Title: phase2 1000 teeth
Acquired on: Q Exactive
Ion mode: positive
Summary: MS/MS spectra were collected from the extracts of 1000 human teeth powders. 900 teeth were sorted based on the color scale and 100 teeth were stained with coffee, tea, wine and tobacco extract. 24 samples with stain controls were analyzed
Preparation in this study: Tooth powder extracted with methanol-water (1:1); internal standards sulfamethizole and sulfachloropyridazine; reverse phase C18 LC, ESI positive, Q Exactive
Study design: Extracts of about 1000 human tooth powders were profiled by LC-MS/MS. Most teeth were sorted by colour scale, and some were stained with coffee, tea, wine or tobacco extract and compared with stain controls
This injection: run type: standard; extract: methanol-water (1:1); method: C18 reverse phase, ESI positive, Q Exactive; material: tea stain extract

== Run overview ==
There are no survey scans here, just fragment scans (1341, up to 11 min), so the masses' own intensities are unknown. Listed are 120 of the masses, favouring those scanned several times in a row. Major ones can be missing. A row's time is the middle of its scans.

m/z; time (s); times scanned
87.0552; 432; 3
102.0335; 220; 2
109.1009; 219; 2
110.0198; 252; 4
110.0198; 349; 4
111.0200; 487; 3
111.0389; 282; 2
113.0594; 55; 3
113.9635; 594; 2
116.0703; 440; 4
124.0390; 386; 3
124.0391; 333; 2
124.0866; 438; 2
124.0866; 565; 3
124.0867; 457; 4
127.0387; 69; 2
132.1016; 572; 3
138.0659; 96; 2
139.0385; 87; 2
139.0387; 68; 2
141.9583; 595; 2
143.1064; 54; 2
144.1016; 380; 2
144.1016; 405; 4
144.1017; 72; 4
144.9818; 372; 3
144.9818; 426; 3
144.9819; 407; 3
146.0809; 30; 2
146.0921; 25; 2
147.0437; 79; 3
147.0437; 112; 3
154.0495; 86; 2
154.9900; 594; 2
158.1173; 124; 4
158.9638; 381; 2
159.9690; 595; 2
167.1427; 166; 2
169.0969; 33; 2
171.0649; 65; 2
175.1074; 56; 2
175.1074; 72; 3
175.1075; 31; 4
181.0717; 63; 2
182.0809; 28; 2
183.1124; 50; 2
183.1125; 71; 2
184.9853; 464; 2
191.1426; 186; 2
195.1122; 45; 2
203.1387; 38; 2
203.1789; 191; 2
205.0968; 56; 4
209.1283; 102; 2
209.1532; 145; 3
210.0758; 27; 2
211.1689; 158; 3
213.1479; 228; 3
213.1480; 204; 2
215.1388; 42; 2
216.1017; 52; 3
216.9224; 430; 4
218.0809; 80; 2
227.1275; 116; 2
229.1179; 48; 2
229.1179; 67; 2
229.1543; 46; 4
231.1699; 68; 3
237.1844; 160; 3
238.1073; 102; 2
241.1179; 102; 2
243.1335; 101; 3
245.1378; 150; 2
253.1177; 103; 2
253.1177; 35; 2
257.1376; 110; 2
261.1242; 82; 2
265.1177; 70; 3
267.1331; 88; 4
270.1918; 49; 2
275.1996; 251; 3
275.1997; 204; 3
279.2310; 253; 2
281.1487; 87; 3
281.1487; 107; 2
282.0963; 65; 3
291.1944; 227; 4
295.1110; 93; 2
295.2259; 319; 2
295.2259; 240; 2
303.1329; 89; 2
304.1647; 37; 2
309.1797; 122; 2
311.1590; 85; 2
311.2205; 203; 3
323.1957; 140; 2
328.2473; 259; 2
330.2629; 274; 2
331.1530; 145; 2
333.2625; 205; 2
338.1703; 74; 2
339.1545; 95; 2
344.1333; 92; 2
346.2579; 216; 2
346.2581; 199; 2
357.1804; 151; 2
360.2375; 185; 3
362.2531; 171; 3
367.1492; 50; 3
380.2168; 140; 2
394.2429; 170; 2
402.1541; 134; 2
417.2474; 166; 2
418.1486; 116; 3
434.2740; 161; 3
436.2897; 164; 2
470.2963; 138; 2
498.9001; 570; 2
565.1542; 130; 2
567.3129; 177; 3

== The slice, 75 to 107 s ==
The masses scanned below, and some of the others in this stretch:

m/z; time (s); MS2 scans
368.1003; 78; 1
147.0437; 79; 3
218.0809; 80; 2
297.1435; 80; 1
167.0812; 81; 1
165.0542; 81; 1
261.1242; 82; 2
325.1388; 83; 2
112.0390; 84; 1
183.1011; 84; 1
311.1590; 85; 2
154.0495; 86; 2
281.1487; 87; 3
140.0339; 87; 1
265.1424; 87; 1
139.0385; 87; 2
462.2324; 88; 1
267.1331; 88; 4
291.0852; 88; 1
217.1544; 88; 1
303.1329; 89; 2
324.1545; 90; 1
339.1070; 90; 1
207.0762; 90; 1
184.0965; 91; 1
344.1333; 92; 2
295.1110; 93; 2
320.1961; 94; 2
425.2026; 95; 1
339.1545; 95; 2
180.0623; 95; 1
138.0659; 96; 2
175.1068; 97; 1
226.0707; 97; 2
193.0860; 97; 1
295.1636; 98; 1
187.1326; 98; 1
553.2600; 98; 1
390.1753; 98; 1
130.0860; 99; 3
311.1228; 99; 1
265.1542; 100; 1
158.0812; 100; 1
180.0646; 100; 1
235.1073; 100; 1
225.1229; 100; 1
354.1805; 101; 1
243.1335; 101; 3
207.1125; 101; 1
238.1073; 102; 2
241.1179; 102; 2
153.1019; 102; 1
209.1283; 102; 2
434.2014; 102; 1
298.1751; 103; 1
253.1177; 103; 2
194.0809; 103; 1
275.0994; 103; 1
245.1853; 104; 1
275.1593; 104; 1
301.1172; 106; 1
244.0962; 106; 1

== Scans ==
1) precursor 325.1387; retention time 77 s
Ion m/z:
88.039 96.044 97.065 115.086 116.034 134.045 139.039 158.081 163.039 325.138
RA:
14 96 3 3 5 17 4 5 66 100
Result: Composition C15H21N2O6+; not identified further.
Assigned peaks: m/z 88.039 C3H6NO2+; m/z 96.044 C5H6NO+; m/z 116.034 C4H6NO3+; m/z 134.045 C4H8NO4+; m/z 158.081 C7H12NO3+; m/z 163.039 C9H7O3+; m/z 325.138 C15H21N2O6+ (precursor)

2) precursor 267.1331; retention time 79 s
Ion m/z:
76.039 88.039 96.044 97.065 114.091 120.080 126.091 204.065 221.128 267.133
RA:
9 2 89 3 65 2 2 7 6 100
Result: Likely formula C13H18N2O4 ([M+H]+, ion C13H19N2O4+).
Assigned peaks: m/z 76.039 C2H6NO2+; m/z 96.044 C5H6NO+; m/z 114.091 C6H12NO+; m/z 204.065 C11H10NO3+; m/z 221.128 C12H17N2O2+; m/z 267.133 C13H19N2O4+ (precursor)
Candidates for C13H18N2O4 [M+H]+, with the chance of each: 22% 6-[(2-pyridin-3-yloxyacetyl)amino]hexanoic acid, O=C(O)CCCCCNC(=O)COc1cccnc1; 4% 4-methyl-2-[(2-pyridin-3-yloxyacetyl)amino]pentanoic acid, CC(C)CC(NC(=O)COc1cccnc1)C(=O)O; 74% something else

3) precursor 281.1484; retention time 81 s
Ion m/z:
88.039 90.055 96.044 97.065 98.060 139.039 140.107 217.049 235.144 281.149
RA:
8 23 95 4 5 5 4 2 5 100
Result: Ion formula probably C14H21N2O4+.
Assigned peaks: m/z 88.039 C3H6NO2+; m/z 90.055 C3H8NO2+; m/z 96.044 C5H6NO+; m/z 98.060 C5H8NO+; m/z 139.039 C7H7O3+; m/z 140.107 C8H14NO+; m/z 235.144 C13H19N2O2+; m/z 281.149 C14H21N2O4+ (precursor)

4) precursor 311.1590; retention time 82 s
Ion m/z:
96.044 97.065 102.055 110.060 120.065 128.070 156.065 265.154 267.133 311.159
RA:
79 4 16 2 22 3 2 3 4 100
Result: Formula C15H22N2O5 ([M+H]+), rings plus double bonds: 6. No structure assigned.
Assigned peaks: m/z 96.044 C5H6NO+; m/z 97.065 C6H9O+; m/z 102.055 C4H8NO2+; m/z 120.065 C4H10NO3+; m/z 128.070 C6H10NO2+; m/z 267.133 C13H19N2O4+; m/z 311.159 C15H23N2O5+ (precursor)

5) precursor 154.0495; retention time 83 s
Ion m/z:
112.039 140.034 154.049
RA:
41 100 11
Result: Likely formula C7H7NO3 ([M+H]+, ion C7H8NO3+).
Assigned peaks: m/z 112.039 C5H6NO2+; m/z 140.034 C6H6NO3+; m/z 154.049 C7H8NO3+ (precursor)
Candidates for C7H7NO3 [M+H]+, with the chance of each: 18% methyl 3-hydroxypyridine-2-carboxylate, COC(=O)c1ncccc1O; 82% something else

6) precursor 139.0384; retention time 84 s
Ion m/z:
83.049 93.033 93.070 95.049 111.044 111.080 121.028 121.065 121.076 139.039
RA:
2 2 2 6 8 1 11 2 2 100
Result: Composition C7H7O3+; not identified further.
Assigned peaks: m/z 83.049 C5H7O+; m/z 93.033 C6H5O+; m/z 95.049 C6H7O+; m/z 111.044 C6H7O2+; m/z 121.028 C7H5O2+; m/z 139.039 C7H7O3+ (precursor)

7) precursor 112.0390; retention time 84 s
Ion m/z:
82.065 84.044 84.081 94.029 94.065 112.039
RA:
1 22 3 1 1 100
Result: Likely formula C5H5NO2 ([M+H]+, ion C5H6NO2+).
Assigned peaks: m/z 84.044 C4H6NO+; m/z 94.029 C5H4NO+; m/z 112.039 C5H6NO2+ (precursor)
Candidates for C5H5NO2 [M+H]+, with the chance of each: 8% 2,3-Dihydroxypyridine, Oc1cccnc1O; 8% 2,5-Dihydroxypyridine, Oc1ccc(O)nc1; 6% 3,4-dihydroxypyridine, Oc1ccncc1O; 5% 5-imino-4-methylfuran-2-one, CC1=CC(=O)OC1=N; 73% something else

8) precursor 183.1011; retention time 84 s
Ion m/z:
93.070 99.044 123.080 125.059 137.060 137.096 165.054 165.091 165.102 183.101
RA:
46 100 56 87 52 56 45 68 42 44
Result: Composition C10H15O3+; not identified further.
Assigned peaks: m/z 93.070 C7H9+; m/z 99.044 C5H7O2+; m/z 123.080 C8H11O+; m/z 125.059 C7H9O2+; m/z 137.060 C8H9O2+; m/z 137.096 C9H13O+; m/z 165.091 C10H13O2+; m/z 183.101 C10H15O3+ (precursor)

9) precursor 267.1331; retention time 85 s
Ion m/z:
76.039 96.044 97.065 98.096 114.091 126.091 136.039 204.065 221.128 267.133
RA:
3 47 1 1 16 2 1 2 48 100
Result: Likely formula C13H18N2O4 ([M+H]+, ion C13H19N2O4+).
Assigned peaks: m/z 76.039 C2H6NO2+; m/z 96.044 C5H6NO+; m/z 114.091 C6H12NO+; m/z 221.128 C12H17N2O2+; m/z 267.133 C13H19N2O4+ (precursor)
Candidates for C13H18N2O4 [M+H]+, with the chance of each: 24% 4-methyl-2-[(2-pyridin-3-yloxyacetyl)amino]pentanoic acid, CC(C)CC(NC(=O)COc1cccnc1)C(=O)O; 76% something else

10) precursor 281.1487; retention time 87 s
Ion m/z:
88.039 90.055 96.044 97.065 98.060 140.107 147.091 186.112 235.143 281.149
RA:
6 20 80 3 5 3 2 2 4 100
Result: Ion formula probably C14H21N2O4+.
Assigned peaks: m/z 88.039 C3H6NO2+; m/z 90.055 C3H8NO2+; m/z 96.044 C5H6NO+; m/z 98.060 C5H8NO+; m/z 140.107 C8H14NO+; m/z 235.143 C13H19N2O2+; m/z 281.149 C14H21N2O4+ (precursor)

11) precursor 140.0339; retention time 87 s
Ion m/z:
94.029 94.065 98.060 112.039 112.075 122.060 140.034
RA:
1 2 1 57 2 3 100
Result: Composition C6H6NO3+; not identified further.
Assigned peaks: m/z 112.039 C5H6NO2+; m/z 140.034 C6H6NO3+ (precursor)

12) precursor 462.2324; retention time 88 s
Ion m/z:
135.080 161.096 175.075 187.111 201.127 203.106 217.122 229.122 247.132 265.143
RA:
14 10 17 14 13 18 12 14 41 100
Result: Likely formula C21H32O10 ([M+NH4]+, ion C21H36NO10+).
Assigned peaks: m/z 135.080 C9H11O+; m/z 161.096 C11H13O+; m/z 175.075 C11H11O2+; m/z 187.111 C13H15O+; m/z 201.127 C14H17O+; m/z 203.106 C13H15O2+; m/z 217.122 C14H17O2+; m/z 229.122 C15H17O2+; m/z 247.132 C15H19O3+; m/z 265.143 C15H21O4+
Candidates for C21H32O10 [M+NH4]+, with the chance of each: 27% dihydrophaseic acid 4-O-glucoside, CC(C=CC1(O)C2(C)COC1(C)CC(OC1OC(CO)C(O)C(O)C1O)C2)=CC(=O)O; 5% CC1C2(OC3OC(CO)C(O)C(O)C3O)CC34CC(=O)OC3(CC(O)C4C)C1(C)CO2; 68% something else

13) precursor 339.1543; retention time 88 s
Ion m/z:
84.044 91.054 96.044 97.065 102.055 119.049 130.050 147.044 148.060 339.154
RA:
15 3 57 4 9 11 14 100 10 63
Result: Composition C16H23N2O6+; not identified further.
Assigned peaks: m/z 84.044 C4H6NO+; m/z 96.044 C5H6NO+; m/z 102.055 C4H8NO2+; m/z 119.049 C8H7O+; m/z 130.050 C5H8NO3+; m/z 147.044 C9H7O2+; m/z 148.060 C5H10NO4+; m/z 339.154 C16H23N2O6+ (precursor)

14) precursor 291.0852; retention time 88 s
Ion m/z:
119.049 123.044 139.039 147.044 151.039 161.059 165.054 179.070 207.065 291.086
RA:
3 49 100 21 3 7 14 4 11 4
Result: Neutral formula C15H14O6 ([M+H]+); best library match epicatechin, SMILES Oc1cc(O)c2c(c1)OC(c1ccc(O)c(O)c1)C(O)C2. The spectrum does not separate it from 3`,4,4`,5,7-Pentahydroxyflavan (Oc1cc(O)c2c(c1)OC(c1ccc(O)c(O)c1)CC2O). Class: Phenylpropanoids and polyketides > Flavonoids.
Assigned peaks: m/z 119.049 C8H7O+; m/z 123.044 C7H7O2+; m/z 139.039 C7H7O3+; m/z 147.044 C9H7O2+; m/z 151.039 C8H7O3+; m/z 161.059 C10H9O2+; m/z 165.054 C9H9O3+; m/z 179.070 C10H11O3+; m/z 207.065 C11H11O4+; m/z 291.086 C15H15O6+ (precursor)

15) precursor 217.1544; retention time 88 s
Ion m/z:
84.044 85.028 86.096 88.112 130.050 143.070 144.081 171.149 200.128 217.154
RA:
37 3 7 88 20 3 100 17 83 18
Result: Likely formula C10H20N2O3 ([M+H]+, ion C10H21N2O3+). Class: Carboxylic acids and derivatives.
Assigned peaks: m/z 84.044 C4H6NO+; m/z 86.096 C5H12N+; m/z 88.112 C5H14N+; m/z 130.050 C5H8NO3+; m/z 171.149 C9H19N2O+; m/z 200.128 C10H18NO3+; m/z 217.154 C10H21N2O3+ (precursor)
Candidates for C10H20N2O3 [M+H]+, with the chance of each: 18% 2-amino-5-oxo-5-(pentylamino)pentanoic acid, CCCCCNC(=O)CCC(N)C(=O)O; 7% 2-amino-5-(2-methylbutylamino)-5-oxopentanoic acid, CCC(C)CNC(=O)CCC(N)C(=O)O (in silico); 5% CC(C)CCNC(=O)CCC(N)C(=O)O (in silico); 70% something else

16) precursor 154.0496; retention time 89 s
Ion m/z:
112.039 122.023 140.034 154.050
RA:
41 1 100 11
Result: Likely formula C7H7NO3 ([M+H]+, ion C7H8NO3+). Class: Pyridines and derivatives.
Assigned peaks: m/z 112.039 C5H6NO2+; m/z 140.034 C6H6NO3+; m/z 154.050 C7H8NO3+ (precursor)
Candidates for C7H7NO3 [M+H]+, with the chance of each: 9% methyl 3-hydroxypyridine-2-carboxylate, COC(=O)c1ncccc1O; 3% methyl 5-hydroxypyridine-2-carboxylate, COC(=O)c1ccc(O)cn1; 88% something else

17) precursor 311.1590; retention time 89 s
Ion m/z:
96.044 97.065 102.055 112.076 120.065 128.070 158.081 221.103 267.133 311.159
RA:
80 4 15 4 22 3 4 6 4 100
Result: Level 4: C15H22N2O5 | [M+H]+.
Assigned peaks: m/z 96.044 C5H6NO+; m/z 97.065 C6H9O+; m/z 102.055 C4H8NO2+; m/z 112.076 C6H10NO+; m/z 120.065 C4H10NO3+; m/z 158.081 C7H12NO3+; m/z 267.133 C13H19N2O4+; m/z 311.159 C15H23N2O5+ (precursor)

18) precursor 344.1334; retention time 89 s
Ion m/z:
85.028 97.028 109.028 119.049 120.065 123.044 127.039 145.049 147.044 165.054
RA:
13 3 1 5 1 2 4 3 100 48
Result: Likely formula C15H18O8 ([M+NH4]+, ion C15H22NO8+). Class: Organooxygen compounds.
Assigned peaks: m/z 85.028 C4H5O2+; m/z 119.049 C8H7O+; m/z 147.044 C9H7O2+; m/z 165.054 C9H9O3+

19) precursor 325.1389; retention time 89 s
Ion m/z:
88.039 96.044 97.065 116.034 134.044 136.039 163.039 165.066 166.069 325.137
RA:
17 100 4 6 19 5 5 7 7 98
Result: Composition C15H21N2O6+; not identified further. Class: Carboxylic acids and derivatives.
Assigned peaks: m/z 88.039 C3H6NO2+; m/z 96.044 C5H6NO+; m/z 116.034 C4H6NO3+; m/z 134.044 C4H8NO4+; m/z 136.039 C7H6NO2+; m/z 163.039 C9H7O3+; m/z 165.066 C8H9N2O2+; m/z 325.137 C15H21N2O6+ (precursor)

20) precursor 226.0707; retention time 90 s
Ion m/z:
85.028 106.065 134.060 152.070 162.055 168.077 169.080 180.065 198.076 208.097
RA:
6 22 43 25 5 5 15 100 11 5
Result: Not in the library, but it fragments like 3-[5-acetyl-4-(carboxymethyl)-1H-pyrrol-3-yl]propanoic acid (CC(=O)c1[nH]cc(CCC(=O)O)c1CC(=O)O) offset by -14.0157 = -CH2. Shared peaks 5, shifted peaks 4. That gives C10H11NO5 ([M+H]+). The formula is firmer than the structure.
Assigned peaks: m/z 106.065 C7H8N+; m/z 134.060 C8H8NO+; m/z 152.070 C8H10NO2+; m/z 180.065 C9H10NO3+; m/z 198.076 C9H12NO4+

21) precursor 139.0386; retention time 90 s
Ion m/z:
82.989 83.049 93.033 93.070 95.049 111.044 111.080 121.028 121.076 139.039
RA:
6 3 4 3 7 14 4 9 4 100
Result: Composition C7H7O3+; not identified further.
Assigned peaks: m/z 83.049 C5H7O+; m/z 93.033 C6H5O+; m/z 95.049 C6H7O+; m/z 111.044 C6H7O2+; m/z 121.028 C7H5O2+; m/z 139.039 C7H7O3+ (precursor)

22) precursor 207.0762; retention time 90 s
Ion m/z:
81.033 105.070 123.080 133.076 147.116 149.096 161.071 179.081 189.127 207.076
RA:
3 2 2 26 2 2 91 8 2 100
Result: Composition C10H11N2O3+; not identified further.
Assigned peaks: m/z 133.076 C8H9N2+; m/z 161.071 C9H9N2O+; m/z 179.081 C9H11N2O2+; m/z 207.076 C10H11N2O3+ (precursor)

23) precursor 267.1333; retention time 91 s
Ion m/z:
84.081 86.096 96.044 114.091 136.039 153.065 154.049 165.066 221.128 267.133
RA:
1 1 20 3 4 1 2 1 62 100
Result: Likely formula C13H18N2O4 ([M+H]+, ion C13H19N2O4+).
Assigned peaks: m/z 96.044 C5H6NO+; m/z 114.091 C6H12NO+; m/z 136.039 C7H6NO2+; m/z 221.128 C12H17N2O2+; m/z 267.133 C13H19N2O4+ (precursor)
Candidates for C13H18N2O4 [M+H]+, with the chance of each: 24% 4-methyl-2-[(2-pyridin-3-yloxyacetyl)amino]pentanoic acid, CC(C)CC(NC(=O)COc1cccnc1)C(=O)O; 76% something else

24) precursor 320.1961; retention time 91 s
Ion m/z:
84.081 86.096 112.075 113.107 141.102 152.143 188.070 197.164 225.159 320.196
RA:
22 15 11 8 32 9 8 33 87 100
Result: Composition C17H26N3O3+; not identified further.
Assigned peaks: m/z 84.081 C5H10N+; m/z 86.096 C5H12N+; m/z 112.075 C6H10NO+; m/z 113.107 C6H13N2+; m/z 141.102 C7H13N2O+; m/z 152.143 C10H18N+; m/z 188.070 C11H10NO2+; m/z 197.164 C11H21N2O+; m/z 225.159 C12H21N2O2+; m/z 320.196 C17H26N3O3+ (precursor)

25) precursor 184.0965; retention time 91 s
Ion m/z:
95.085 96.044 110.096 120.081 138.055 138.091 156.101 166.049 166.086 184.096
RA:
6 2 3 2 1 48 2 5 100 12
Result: Likely formula C9H13NO3 ([M+H]+, ion C9H14NO3+).
Assigned peaks: m/z 95.085 C7H11+; m/z 138.091 C8H12NO+; m/z 166.086 C9H12NO2+; m/z 184.096 C9H14NO3+ (precursor)

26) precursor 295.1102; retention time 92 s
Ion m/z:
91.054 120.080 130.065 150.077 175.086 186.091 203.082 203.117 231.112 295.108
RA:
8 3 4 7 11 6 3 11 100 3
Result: Likely formula C14H18N2O3S ([M+H]+, ion C14H19N2O3S+). Class: Carboxylic acids and derivatives.
Assigned peaks: m/z 91.054 C7H7+; m/z 130.065 C9H8N+; m/z 175.086 C10H11N2O+; m/z 186.091 C12H12NO+; m/z 203.117 C12H15N2O+; m/z 231.112 C13H15N2O2+; m/z 295.108 C14H19N2O3S+ (precursor)

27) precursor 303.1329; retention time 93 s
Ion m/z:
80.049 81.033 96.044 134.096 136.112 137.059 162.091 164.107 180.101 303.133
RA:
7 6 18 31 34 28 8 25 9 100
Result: Likely formula C16H18N2O4 ([M+H]+, ion C16H19N2O4+). This scan alone may not settle the call.
Assigned peaks: m/z 80.049 C5H6N+; m/z 81.033 C5H5O+; m/z 96.044 C5H6NO+; m/z 134.096 C9H12N+; m/z 136.112 C9H14N+; m/z 137.059 C8H9O2+; m/z 162.091 C10H12NO+; m/z 164.107 C10H14NO+; m/z 180.101 C10H14NO2+; m/z 303.133 C16H19N2O4+ (precursor)
Candidates for C16H18N2O4 [M+H]+, with the chance of each: 49% Aspergillspin B, OCC(O)C(O)CC(O)c1nccc2c1[nH]c1ccccc12; 51% something else

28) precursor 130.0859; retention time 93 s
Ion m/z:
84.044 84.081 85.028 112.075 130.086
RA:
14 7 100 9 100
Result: Likely formula C6H11NO2 ([M+H]+, ion C6H12NO2+).
Assigned peaks: m/z 84.044 C4H6NO+; m/z 84.081 C5H10N+; m/z 85.028 C4H5O2+; m/z 112.075 C6H10NO+; m/z 130.086 C6H12NO2+ (precursor)

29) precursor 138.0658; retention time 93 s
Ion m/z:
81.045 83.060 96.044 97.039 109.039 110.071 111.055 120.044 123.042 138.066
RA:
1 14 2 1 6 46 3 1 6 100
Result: Composition C6H8N3O+; not identified further.
Assigned peaks: m/z 83.060 C4H7N2+; m/z 109.039 C5H5N2O+; m/z 110.071 C5H8N3+; m/z 111.055 C5H7N2O+; m/z 123.042 C5H5N3O+•; m/z 138.066 C6H8N3O+ (precursor)

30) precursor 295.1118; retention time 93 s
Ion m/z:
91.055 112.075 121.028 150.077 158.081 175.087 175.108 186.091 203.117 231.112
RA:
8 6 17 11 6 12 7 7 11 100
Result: Likely formula C14H18N2O3S ([M+H]+, ion C14H19N2O3S+). Class: Carboxylic acids and derivatives.
Assigned peaks: m/z 112.075 C6H10NO+; m/z 121.028 C7H5O2+; m/z 158.081 C7H12NO3+; m/z 175.087 C10H11N2O+; m/z 175.108 C7H15N2O3+; m/z 186.091 C12H12NO+; m/z 203.117 C12H15N2O+; m/z 231.112 C13H15N2O2+

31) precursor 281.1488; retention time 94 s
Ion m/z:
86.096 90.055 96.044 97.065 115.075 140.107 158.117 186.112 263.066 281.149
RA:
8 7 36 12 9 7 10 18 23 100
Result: Ion formula probably C14H21N2O4+.
Assigned peaks: m/z 86.096 C5H12N+; m/z 90.055 C3H8NO2+; m/z 96.044 C5H6NO+; m/z 97.065 C6H9O+; m/z 115.075 C6H11O2+; m/z 140.107 C8H14NO+; m/z 158.117 C8H16NO2+; m/z 186.112 C9H16NO3+; m/z 281.149 C14H21N2O4+ (precursor)

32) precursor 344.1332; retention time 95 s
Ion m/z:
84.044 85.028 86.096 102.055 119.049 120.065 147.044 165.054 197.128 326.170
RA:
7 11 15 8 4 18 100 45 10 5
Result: Composition C15H22NO8+; not identified further. Class: Organooxygen compounds.
Assigned peaks: m/z 85.028 C4H5O2+; m/z 119.049 C8H7O+; m/z 147.044 C9H7O2+; m/z 165.054 C9H9O3+

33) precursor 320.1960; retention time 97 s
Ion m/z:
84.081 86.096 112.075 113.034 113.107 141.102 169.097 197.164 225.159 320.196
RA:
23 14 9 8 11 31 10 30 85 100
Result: Composition C17H26N3O3+; not identified further.
Assigned peaks: m/z 84.081 C5H10N+; m/z 86.096 C5H12N+; m/z 112.075 C6H10NO+; m/z 113.034 C4H5N2O2+; m/z 113.107 C6H13N2+; m/z 141.102 C7H13N2O+; m/z 169.097 C8H13N2O2+; m/z 197.164 C11H21N2O+; m/z 225.159 C12H21N2O2+; m/z 320.196 C17H26N3O3+ (precursor)

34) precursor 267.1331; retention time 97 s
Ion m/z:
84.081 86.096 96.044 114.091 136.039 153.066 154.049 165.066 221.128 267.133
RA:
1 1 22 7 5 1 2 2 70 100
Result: Likely formula C13H18N2O4 ([M+H]+, ion C13H19N2O4+). Class: Carboxylic acids and derivatives.
Assigned peaks: m/z 96.044 C5H6NO+; m/z 114.091 C6H12NO+; m/z 136.039 C7H6NO2+; m/z 221.128 C12H17N2O2+; m/z 267.133 C13H19N2O4+ (precursor)
Candidates for C13H18N2O4 [M+H]+, with the chance of each: 24% 4-methyl-2-[(2-pyridin-3-yloxyacetyl)amino]pentanoic acid, CC(C)CC(NC(=O)COc1cccnc1)C(=O)O; 76% something else

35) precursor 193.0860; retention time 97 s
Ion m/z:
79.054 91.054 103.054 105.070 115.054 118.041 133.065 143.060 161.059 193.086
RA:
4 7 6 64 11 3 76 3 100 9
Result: Composition C11H13O3+; not identified further. Class: Phenols.
Assigned peaks: m/z 91.054 C7H7+; m/z 103.054 C8H7+; m/z 105.070 C8H9+; m/z 115.054 C9H7+; m/z 133.065 C9H9O+; m/z 161.059 C10H9O2+; m/z 193.086 C11H13O3+ (precursor)

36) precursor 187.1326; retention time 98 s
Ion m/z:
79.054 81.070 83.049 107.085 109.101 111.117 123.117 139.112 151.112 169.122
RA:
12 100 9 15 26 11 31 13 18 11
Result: Composition C10H19O3+; not identified further.
Assigned peaks: m/z 79.054 C6H7+; m/z 81.070 C6H9+; m/z 83.049 C5H7O+; m/z 107.085 C8H11+; m/z 109.101 C8H13+; m/z 111.117 C8H15+; m/z 123.117 C9H15+; m/z 139.112 C9H15O+; m/z 151.112 C10H15O+; m/z 169.122 C10H17O2+

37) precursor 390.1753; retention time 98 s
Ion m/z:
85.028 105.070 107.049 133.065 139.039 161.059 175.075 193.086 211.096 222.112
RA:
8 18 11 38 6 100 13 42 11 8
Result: C17H24O9, [M+NH4]+: Syringin or an isomer (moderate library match). COc1cc(C=CCO)cc(OC)c1OC1OC(CO)C(O)C(O)C1O. (Organooxygen compounds).
Assigned peaks: m/z 85.028 C4H5O2+; m/z 105.070 C8H9+; m/z 133.065 C9H9O+; m/z 161.059 C10H9O2+; m/z 193.086 C11H13O3+; m/z 211.096 C11H15O4+

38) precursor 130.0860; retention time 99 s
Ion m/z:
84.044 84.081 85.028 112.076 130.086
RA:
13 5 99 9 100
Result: Likely formula C6H11NO2 ([M+H]+, ion C6H12NO2+).
Assigned peaks: m/z 84.044 C4H6NO+; m/z 84.081 C5H10N+; m/z 85.028 C4H5O2+; m/z 112.076 C6H10NO+; m/z 130.086 C6H12NO2+ (precursor)

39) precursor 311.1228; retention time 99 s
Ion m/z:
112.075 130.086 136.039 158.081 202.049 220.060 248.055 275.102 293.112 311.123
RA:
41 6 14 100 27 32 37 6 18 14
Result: Likely formula C14H18N2O6 ([M+H]+, ion C14H19N2O6+).
Assigned peaks: m/z 112.075 C6H10NO+; m/z 130.086 C6H12NO2+; m/z 136.039 C7H6NO2+; m/z 158.081 C7H12NO3+; m/z 202.049 C11H8NO3+; m/z 220.060 C11H10NO4+; m/z 248.055 C12H10NO5+; m/z 275.102 C14H15N2O4+; m/z 293.112 C14H17N2O5+; m/z 311.123 C14H19N2O6+ (precursor)

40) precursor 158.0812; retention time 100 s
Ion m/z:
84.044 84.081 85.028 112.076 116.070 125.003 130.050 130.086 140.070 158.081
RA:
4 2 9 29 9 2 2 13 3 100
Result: Composition C7H12NO3+; not identified further. May be an in-source fragment.
Assigned peaks: m/z 84.044 C4H6NO+; m/z 84.081 C5H10N+; m/z 85.028 C4H5O2+; m/z 112.076 C6H10NO+; m/z 116.070 C5H10NO2+; m/z 130.050 C5H8NO3+; m/z 130.086 C6H12NO2+; m/z 140.070 C7H10NO2+; m/z 158.081 C7H12NO3+ (precursor)

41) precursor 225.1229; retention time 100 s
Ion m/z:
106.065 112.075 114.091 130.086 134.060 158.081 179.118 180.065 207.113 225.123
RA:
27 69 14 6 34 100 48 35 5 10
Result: Composition C11H17N2O3+; not identified further. Class: Carboxylic acids and derivatives.
Assigned peaks: m/z 106.065 C7H8N+; m/z 112.075 C6H10NO+; m/z 114.091 C6H12NO+; m/z 130.086 C6H12NO2+; m/z 134.060 C8H8NO+; m/z 158.081 C7H12NO3+; m/z 179.118 C10H15N2O+; m/z 180.065 C9H10NO3+; m/z 207.113 C11H15N2O2+; m/z 225.123 C11H17N2O3+ (precursor)

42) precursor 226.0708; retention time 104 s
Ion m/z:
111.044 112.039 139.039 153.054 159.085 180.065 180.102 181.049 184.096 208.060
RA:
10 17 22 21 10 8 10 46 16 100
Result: Likely formula C10H11NO5 ([M+H]+, ion C10H12NO5+).
Assigned peaks: m/z 111.044 C6H7O2+; m/z 112.039 C5H6NO2+; m/z 139.039 C7H7O3+; m/z 153.054 C8H9O3+; m/z 180.065 C9H10NO3+; m/z 181.049 C9H9O4+; m/z 208.060 C10H10NO4+
Candidates for C10H11NO5 [M+H]+, with the chance of each: 10% 4-(3,4-dihydroxyanilino)-4-oxobutanoic acid, O=C(O)CCC(=O)Nc1ccc(O)c(O)c1 (in silico); 90% something else

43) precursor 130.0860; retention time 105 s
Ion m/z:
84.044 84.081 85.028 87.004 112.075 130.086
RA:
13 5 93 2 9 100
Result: Likely formula C6H11NO2 ([M+H]+, ion C6H12NO2+).
Assigned peaks: m/z 84.044 C4H6NO+; m/z 84.081 C5H10N+; m/z 85.028 C4H5O2+; m/z 112.075 C6H10NO+; m/z 130.086 C6H12NO2+ (precursor)

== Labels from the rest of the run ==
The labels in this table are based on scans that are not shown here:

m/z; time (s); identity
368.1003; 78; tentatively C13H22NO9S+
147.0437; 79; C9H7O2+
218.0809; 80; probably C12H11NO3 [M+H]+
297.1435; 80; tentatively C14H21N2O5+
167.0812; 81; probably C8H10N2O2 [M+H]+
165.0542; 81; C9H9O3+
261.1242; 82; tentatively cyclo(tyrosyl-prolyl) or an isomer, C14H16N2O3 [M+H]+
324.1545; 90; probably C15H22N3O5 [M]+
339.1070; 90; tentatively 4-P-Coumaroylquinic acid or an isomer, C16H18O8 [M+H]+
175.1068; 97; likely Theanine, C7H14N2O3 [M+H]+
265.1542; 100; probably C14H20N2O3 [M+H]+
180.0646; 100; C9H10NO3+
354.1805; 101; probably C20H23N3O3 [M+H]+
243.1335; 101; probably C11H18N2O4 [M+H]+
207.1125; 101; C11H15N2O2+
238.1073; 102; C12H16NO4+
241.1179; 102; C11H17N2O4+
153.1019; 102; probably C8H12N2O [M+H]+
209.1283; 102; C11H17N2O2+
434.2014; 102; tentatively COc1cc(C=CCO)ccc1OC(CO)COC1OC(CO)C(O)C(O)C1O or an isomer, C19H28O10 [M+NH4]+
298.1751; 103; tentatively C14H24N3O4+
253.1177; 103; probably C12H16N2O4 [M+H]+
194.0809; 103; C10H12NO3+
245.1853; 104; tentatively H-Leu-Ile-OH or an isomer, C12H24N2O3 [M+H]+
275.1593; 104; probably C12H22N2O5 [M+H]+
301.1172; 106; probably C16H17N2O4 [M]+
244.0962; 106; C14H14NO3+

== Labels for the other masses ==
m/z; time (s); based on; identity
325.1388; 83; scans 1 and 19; C15H21N2O6+
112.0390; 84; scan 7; probably C5H5NO2 [M+H]+
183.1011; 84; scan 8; C10H15O3+
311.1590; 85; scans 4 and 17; probably C15H22N2O5 [M+H]+
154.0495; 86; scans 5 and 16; probably C7H7NO3 [M+H]+
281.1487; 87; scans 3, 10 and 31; tentatively C14H21N2O4+
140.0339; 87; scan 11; C6H6NO3+
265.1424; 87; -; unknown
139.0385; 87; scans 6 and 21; C7H7O3+
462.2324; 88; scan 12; probably C21H32O10 [M+NH4]+
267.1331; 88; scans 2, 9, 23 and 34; probably C13H18N2O4 [M+H]+
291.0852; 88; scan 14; putatively epicatechin or an isomer, C15H14O6 [M+H]+
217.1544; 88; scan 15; probably C10H20N2O3 [M+H]+
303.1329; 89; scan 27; probably C16H18N2O4 [M+H]+
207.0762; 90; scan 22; C10H11N2O3+
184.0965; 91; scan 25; probably C9H13NO3 [M+H]+
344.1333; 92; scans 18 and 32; probably C15H18O8 [M+NH4]+
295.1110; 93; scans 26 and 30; probably C14H18N2O3S [M+H]+
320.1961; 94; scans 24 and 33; C17H26N3O3+
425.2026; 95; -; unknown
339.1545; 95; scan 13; C16H23N2O6+
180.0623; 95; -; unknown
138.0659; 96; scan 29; C6H8N3O+
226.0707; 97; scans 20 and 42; probably C10H11NO5 [M+H]+
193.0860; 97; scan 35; C11H13O3+
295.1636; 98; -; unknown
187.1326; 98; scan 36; C10H19O3+
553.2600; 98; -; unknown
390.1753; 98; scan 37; tentatively Syringin or an isomer, C17H24O9 [M+NH4]+
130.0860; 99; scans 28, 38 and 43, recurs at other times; probably C6H11NO2 [M+H]+ (perhaps background, or a peak's tail)
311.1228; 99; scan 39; probably C14H18N2O6 [M+H]+
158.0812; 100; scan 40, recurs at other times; C7H12NO3+ (perhaps background, or a peak's tail)
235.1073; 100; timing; probably [M+H-H2O]+ of the molecule that gives 253.1177 (C12H16N2O4)
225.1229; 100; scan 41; C11H17N2O3+
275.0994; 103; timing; probably [M+Na]+ of the molecule that gives 253.1177 (C12H16N2O4)

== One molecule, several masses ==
- At 103 s, 3 masses probably come from one molecule, C12H16N2O4: 253.1177 [M+H]+, 275.0994 [M+Na]+ and 235.1073 [M+H-H2O]+.